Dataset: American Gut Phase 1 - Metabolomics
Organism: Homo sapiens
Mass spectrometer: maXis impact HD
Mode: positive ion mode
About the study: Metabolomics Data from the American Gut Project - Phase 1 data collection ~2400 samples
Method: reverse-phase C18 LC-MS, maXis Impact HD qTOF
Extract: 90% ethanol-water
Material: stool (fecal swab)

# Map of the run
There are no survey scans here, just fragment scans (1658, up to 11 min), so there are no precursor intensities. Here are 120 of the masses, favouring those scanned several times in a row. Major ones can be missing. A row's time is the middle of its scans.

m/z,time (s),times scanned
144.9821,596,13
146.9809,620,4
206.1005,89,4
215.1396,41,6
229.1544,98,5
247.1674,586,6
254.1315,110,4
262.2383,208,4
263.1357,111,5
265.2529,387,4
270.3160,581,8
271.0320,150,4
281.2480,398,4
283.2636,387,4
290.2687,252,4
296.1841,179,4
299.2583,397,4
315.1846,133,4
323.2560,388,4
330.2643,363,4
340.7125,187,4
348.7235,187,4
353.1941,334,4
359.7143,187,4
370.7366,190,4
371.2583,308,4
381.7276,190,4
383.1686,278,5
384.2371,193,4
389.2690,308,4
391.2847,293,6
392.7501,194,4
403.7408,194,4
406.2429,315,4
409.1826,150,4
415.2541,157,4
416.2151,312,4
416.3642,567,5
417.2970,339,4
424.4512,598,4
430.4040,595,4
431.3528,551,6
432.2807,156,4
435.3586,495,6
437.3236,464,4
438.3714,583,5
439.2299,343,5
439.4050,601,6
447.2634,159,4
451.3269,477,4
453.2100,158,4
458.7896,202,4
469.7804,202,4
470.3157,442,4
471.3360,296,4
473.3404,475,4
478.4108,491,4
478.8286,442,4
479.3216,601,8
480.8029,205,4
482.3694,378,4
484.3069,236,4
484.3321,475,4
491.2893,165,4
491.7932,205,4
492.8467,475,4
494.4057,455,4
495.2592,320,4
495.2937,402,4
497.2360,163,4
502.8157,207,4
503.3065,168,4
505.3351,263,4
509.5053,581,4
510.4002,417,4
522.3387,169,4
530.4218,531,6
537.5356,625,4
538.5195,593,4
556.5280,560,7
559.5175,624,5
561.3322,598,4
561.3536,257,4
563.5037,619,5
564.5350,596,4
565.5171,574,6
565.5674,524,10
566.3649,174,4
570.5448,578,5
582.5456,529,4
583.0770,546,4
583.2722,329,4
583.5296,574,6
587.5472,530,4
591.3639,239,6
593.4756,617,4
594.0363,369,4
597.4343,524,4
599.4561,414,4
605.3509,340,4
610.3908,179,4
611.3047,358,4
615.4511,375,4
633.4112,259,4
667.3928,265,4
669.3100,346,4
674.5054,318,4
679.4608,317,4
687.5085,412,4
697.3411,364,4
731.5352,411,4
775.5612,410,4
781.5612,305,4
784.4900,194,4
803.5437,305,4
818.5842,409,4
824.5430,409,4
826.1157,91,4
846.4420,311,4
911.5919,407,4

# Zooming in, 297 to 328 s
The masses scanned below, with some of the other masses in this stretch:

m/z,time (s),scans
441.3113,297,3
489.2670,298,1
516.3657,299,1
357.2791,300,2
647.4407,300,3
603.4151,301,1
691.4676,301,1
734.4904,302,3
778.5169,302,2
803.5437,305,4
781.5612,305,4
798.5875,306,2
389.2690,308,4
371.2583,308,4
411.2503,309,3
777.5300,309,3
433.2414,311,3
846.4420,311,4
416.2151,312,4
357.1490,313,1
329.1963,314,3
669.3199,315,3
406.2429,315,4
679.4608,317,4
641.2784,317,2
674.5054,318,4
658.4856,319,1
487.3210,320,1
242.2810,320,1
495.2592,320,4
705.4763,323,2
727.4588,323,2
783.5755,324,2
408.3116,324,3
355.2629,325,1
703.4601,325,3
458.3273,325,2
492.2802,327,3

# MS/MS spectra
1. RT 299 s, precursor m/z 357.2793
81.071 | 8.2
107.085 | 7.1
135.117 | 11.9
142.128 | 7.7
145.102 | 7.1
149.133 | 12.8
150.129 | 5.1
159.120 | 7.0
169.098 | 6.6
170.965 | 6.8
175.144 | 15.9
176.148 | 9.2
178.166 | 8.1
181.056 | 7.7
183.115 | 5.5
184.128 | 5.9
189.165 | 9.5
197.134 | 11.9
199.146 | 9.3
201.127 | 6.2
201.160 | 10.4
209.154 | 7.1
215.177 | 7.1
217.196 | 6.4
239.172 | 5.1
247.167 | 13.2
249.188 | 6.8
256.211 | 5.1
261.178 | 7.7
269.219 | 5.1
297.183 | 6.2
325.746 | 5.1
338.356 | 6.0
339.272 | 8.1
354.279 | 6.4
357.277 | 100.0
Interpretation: Ion formula probably C24H37O2+.

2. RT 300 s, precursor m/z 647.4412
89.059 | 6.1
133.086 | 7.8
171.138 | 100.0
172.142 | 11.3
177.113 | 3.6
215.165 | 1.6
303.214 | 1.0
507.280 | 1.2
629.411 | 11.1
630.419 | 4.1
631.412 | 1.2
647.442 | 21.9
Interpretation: By mass alone: 171.138 C10H19O2+, 133.086 C6H13O3+, 89.059 C4H9O2+. No formula scored well. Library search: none.

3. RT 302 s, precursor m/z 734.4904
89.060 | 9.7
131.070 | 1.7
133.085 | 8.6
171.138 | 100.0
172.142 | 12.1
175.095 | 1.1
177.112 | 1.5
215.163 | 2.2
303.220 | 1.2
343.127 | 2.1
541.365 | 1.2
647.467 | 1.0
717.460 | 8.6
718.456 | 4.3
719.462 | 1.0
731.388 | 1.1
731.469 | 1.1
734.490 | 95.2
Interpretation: Likely CCCCCCCC(=O)OCCOCCOCCOCCOCCOCCOCCOCCOCCOCCOCCOCCOCCO (C34H68O15, [M+NH4]+). Likely class: Fatty Acyls.
Possible structures for C34H68O15 [M+NH4]+ (probability): 74% CCCCCCCC(=O)OCCOCCOCCOCCOCCOCCOCCOCCOCCOCCOCCOCCOCCO | 4% CCCCC(CC)C(=O)OCCOCCOCCOCCOCCOCCOCCOCCOCCOCCOCCOCCOCCO | 22% something else
Annotated peaks: 734.490: C34H72NO15+ precursor | 718.456: C33H68NO15+ (CH4 lost) | 717.460: C34H69O15+ (NH3 lost) | 171.138: C10H19O2+ | 133.085: C6H13O3+ | 89.060: C4H9O2+

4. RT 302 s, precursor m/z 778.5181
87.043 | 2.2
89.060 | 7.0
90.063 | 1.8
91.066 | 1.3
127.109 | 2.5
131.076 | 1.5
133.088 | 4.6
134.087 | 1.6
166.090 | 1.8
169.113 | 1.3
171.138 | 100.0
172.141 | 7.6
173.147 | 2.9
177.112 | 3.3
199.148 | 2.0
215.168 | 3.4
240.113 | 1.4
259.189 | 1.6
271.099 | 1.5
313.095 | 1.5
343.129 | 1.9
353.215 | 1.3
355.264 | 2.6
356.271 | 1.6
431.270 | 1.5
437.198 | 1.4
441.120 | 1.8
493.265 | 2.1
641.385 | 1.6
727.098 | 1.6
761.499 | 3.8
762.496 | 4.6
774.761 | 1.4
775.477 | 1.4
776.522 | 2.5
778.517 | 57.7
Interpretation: Tentatively CCCCCCCC(=O)OCCOCCOCCOCCOCCOCCOCCOCCOCCOCCOCCOCCOCCOCCO (C36H72O16, [M+NH4]+).
Possible structures for C36H72O16 [M+NH4]+ (probability): 70% CCCCCCCC(=O)OCCOCCOCCOCCOCCOCCOCCOCCOCCOCCOCCOCCOCCOCCO | 4% CCCCC(CC)C(=O)OCCOCCOCCOCCOCCOCCOCCOCCOCCOCCOCCOCCOCCOCCO | 26% something else
Annotated peaks: 778.517: C36H76NO16+ precursor | 171.138: C10H19O2+ | 89.060: C4H9O2+

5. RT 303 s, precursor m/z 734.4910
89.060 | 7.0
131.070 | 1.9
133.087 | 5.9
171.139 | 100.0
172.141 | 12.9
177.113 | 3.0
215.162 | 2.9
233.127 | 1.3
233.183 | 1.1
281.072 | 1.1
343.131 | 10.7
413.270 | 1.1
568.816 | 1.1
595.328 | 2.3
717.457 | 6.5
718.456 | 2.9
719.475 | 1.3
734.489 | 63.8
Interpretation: Likely CCCCCCCC(=O)OCCOCCOCCOCCOCCOCCOCCOCCOCCOCCOCCOCCOCCO (C34H68O15, [M+NH4]+). Likely class: Fatty Acyls.
Possible structures for C34H68O15 [M+NH4]+ (probability): 73% CCCCCCCC(=O)OCCOCCOCCOCCOCCOCCOCCOCCOCCOCCOCCOCCOCCO | 4% CCCCC(CC)C(=O)OCCOCCOCCOCCOCCOCCOCCOCCOCCOCCOCCOCCOCCO | 23% something else
Annotated peaks: 734.489: C34H72NO15+ precursor | 717.457: C34H69O15+ (NH3 lost) | 171.139: C10H19O2+ | 89.060: C4H9O2+

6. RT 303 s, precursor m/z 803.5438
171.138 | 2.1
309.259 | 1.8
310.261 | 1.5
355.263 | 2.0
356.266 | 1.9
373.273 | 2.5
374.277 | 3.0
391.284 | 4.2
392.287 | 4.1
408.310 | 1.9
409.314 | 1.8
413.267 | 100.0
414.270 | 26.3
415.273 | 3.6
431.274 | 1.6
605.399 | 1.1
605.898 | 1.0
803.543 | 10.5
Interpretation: The ion is C48H76NaO8+.
Annotated peaks: 803.543: C48H76NaO8+ precursor | 391.284: C24H39O4+

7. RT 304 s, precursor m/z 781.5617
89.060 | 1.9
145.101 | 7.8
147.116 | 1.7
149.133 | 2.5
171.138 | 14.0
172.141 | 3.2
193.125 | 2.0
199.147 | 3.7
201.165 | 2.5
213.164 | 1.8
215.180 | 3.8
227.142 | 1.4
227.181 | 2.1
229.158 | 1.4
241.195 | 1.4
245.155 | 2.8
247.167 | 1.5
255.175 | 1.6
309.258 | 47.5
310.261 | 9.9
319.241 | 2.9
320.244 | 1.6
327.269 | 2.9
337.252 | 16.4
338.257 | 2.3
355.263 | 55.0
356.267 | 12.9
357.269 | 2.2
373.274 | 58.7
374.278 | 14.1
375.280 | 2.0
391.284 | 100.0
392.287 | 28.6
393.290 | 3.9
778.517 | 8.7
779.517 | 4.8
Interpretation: The ion is C48H77O8+.
Annotated peaks: 391.284: C24H39O4+ | 373.274: C24H37O3+ | 355.263: C24H35O2+ | 337.252: C24H33O+ | 309.258: C23H33+ | 171.138: C10H19O2+ | 145.101: C11H13+

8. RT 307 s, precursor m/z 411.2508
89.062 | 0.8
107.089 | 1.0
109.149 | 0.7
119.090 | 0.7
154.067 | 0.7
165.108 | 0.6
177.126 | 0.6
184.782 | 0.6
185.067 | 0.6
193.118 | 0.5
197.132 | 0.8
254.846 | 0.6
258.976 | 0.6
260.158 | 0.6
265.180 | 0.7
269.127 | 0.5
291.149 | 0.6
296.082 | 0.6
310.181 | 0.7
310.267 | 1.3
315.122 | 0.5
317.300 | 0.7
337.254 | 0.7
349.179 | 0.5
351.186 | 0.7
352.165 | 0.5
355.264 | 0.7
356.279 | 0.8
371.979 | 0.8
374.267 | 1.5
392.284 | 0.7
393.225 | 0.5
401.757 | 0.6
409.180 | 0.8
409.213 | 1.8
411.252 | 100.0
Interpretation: Ion formula probably C24H36NaO4+. This scan alone may not settle the call.

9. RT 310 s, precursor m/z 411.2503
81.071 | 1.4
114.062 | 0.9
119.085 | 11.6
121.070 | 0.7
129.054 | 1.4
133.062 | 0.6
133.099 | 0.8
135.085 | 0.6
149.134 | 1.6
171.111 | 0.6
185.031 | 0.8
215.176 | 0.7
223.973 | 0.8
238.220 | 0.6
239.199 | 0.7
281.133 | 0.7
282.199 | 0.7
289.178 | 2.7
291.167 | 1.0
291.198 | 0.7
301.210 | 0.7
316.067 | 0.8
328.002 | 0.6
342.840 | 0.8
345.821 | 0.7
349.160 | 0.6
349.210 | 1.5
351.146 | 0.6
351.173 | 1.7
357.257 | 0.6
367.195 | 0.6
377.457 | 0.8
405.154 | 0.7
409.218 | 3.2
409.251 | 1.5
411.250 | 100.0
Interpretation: Ion formula probably C24H36NaO4+.
Annotated peaks: 411.250: C24H36NaO4+ precursor | 239.199: C15H27O2+ (C9H9NaO2 lost) | 133.062: C7H10NaO+ | 129.054: C6H9O3+ | 119.085: C9H11+

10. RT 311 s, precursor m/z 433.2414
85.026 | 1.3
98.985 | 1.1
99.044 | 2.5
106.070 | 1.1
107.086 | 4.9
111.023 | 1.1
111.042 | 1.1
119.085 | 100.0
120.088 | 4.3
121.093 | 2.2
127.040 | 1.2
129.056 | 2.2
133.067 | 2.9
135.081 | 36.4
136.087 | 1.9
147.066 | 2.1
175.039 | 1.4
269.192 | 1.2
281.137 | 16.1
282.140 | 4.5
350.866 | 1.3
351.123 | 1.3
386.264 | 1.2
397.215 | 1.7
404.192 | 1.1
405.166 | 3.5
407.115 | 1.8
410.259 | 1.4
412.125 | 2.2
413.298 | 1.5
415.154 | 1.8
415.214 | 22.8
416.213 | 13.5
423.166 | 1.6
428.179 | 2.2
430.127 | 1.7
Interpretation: Neutral losses: NH3 to 416.213. By mass alone: 135.081 C9H11O+, 119.085 C9H11+. Candidate ion formulas, none certain: C20H34N4NaO5+ 0.09. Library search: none.

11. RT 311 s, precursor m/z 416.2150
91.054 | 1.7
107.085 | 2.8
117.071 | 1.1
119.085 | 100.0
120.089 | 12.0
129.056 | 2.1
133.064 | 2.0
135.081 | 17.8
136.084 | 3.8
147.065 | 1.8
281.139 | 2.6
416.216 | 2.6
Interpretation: By mass alone: 135.081 C9H11O+, 119.085 C9H11+. No formula scored well. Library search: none.

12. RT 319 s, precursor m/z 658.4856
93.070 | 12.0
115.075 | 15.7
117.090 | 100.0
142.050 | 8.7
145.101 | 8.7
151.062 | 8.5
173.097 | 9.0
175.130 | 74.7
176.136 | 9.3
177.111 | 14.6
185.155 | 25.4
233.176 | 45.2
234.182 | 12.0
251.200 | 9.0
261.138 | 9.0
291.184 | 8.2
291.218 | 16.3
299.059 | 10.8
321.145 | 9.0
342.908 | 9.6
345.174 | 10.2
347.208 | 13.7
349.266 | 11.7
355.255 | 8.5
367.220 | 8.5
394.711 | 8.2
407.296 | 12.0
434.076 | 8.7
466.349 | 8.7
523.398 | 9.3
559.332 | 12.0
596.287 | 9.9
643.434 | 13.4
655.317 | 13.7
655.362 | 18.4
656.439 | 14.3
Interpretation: By mass alone: 145.101 C11H13+, 142.050 C6H8NO3+, 93.070 C7H9+. No formula scored well. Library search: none.

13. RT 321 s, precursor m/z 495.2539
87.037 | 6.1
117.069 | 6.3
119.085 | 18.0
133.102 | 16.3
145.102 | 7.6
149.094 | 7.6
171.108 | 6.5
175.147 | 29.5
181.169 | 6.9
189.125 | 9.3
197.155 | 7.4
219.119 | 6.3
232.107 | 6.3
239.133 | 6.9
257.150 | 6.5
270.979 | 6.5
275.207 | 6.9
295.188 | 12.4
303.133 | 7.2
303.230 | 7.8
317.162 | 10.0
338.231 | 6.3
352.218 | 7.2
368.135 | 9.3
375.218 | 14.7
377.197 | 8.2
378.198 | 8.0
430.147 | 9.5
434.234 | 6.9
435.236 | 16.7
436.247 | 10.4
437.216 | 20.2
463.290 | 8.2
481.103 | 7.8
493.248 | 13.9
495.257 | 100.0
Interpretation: Ion formula probably C24H40NaO9+. This scan alone may not settle the call.

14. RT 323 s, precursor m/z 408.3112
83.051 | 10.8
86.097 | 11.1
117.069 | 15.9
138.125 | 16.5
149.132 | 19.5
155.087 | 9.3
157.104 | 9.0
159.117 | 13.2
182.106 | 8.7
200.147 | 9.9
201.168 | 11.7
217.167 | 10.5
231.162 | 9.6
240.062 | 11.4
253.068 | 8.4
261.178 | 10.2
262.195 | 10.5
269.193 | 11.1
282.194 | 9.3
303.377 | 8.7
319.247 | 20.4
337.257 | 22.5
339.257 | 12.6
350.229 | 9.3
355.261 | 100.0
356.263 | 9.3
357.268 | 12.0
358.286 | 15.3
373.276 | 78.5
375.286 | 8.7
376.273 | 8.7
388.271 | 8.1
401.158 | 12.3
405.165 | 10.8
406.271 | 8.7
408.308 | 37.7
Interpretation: Tentatively 3a,7k-chenodeoxy-cholic-acid, CC(CCC(=O)O)C1CCC2C3C(=O)CC4CC(O)CCC4(C)C3CCC12C (C24H38O4, [M+NH4]+).

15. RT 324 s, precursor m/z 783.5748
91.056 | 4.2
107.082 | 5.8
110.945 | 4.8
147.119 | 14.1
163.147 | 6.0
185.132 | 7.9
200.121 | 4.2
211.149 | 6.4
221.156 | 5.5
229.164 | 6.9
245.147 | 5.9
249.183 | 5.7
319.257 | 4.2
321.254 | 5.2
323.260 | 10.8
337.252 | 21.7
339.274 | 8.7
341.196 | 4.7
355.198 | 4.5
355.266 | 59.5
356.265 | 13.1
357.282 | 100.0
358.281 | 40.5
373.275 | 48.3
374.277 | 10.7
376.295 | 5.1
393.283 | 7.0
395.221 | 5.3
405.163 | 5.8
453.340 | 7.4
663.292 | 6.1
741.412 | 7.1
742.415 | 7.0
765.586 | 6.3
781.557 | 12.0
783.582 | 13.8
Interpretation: Ion formula probably C48H79O8+. This scan alone may not settle the call.

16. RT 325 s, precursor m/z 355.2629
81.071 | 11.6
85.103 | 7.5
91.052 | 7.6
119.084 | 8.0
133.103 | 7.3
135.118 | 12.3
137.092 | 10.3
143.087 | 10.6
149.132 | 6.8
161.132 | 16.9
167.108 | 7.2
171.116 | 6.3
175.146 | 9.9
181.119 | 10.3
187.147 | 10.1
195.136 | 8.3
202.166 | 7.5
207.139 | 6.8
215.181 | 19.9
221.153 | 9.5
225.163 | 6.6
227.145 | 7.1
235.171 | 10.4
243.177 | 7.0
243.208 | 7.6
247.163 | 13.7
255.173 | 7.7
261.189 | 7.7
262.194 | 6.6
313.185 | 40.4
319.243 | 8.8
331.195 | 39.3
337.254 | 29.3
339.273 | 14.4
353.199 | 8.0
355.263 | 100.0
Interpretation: Ion formula probably C24H35O2+.

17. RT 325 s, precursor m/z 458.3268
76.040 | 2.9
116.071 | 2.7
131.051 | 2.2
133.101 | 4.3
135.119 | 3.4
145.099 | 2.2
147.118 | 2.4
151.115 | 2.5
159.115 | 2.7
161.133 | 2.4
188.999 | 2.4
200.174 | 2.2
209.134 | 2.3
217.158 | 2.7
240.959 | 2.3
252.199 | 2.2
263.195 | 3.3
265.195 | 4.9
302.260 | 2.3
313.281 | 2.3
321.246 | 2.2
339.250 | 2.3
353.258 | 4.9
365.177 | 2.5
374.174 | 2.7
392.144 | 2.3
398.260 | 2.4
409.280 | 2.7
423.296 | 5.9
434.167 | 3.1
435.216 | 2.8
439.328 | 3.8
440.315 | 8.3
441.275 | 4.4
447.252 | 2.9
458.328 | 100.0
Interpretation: Ion formula probably C28H44NO4+.

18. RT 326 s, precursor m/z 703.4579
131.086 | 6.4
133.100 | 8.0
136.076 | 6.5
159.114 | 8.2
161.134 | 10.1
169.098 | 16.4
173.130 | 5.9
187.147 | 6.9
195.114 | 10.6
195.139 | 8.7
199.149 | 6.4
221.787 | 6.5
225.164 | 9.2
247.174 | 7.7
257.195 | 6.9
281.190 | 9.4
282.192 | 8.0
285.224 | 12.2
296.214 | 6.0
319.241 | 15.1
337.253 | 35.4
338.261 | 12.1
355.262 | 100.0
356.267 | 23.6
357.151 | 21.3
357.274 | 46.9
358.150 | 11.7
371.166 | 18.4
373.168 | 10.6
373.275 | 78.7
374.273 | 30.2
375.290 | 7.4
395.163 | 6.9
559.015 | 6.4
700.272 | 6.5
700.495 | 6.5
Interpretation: By mass alone: 136.076 C8H10NO+, 133.100 C10H13+, 131.086 C10H11+. No formula scored well. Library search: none.

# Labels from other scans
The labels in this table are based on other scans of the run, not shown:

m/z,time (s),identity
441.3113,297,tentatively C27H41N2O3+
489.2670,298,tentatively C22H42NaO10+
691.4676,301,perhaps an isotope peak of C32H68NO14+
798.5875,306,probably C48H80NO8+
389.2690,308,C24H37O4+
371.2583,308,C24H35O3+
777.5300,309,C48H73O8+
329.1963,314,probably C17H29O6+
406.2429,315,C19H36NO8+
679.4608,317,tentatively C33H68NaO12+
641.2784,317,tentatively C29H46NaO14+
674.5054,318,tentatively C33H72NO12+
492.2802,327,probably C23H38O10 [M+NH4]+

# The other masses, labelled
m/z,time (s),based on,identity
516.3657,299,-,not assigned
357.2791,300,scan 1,tentatively C24H37O2+
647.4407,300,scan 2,not assigned
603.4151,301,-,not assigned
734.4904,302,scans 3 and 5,"likely CCCCCCCC(=O)OCCOCCOCCOCCOCCOCCOCCOCCOCCOCCOCCOCCOCCO, C34H68O15 [M+NH4]+, usually a lab contaminant"
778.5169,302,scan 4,"tentatively CCCCCCCC(=O)OCCOCCOCCOCCOCCOCCOCCOCCOCCOCCOCCOCCOCCOCCO, C36H72O16 [M+NH4]+, usually a lab contaminant"
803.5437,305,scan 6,C48H76NaO8+
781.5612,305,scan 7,C48H77O8+
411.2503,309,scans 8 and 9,tentatively C24H36NaO4+
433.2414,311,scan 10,not assigned
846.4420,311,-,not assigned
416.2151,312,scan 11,not assigned
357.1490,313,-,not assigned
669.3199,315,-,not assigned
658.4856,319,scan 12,not assigned
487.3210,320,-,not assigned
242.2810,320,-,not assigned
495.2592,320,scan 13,tentatively C24H40NaO9+
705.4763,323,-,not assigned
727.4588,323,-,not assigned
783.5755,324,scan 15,tentatively C48H79O8+
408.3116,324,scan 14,"tentatively 3a,7k-chenodeoxy-cholic-acid, C24H38O4 [M+NH4]+"
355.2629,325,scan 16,tentatively C24H35O2+
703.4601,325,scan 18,not assigned
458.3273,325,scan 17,tentatively C28H44NO4+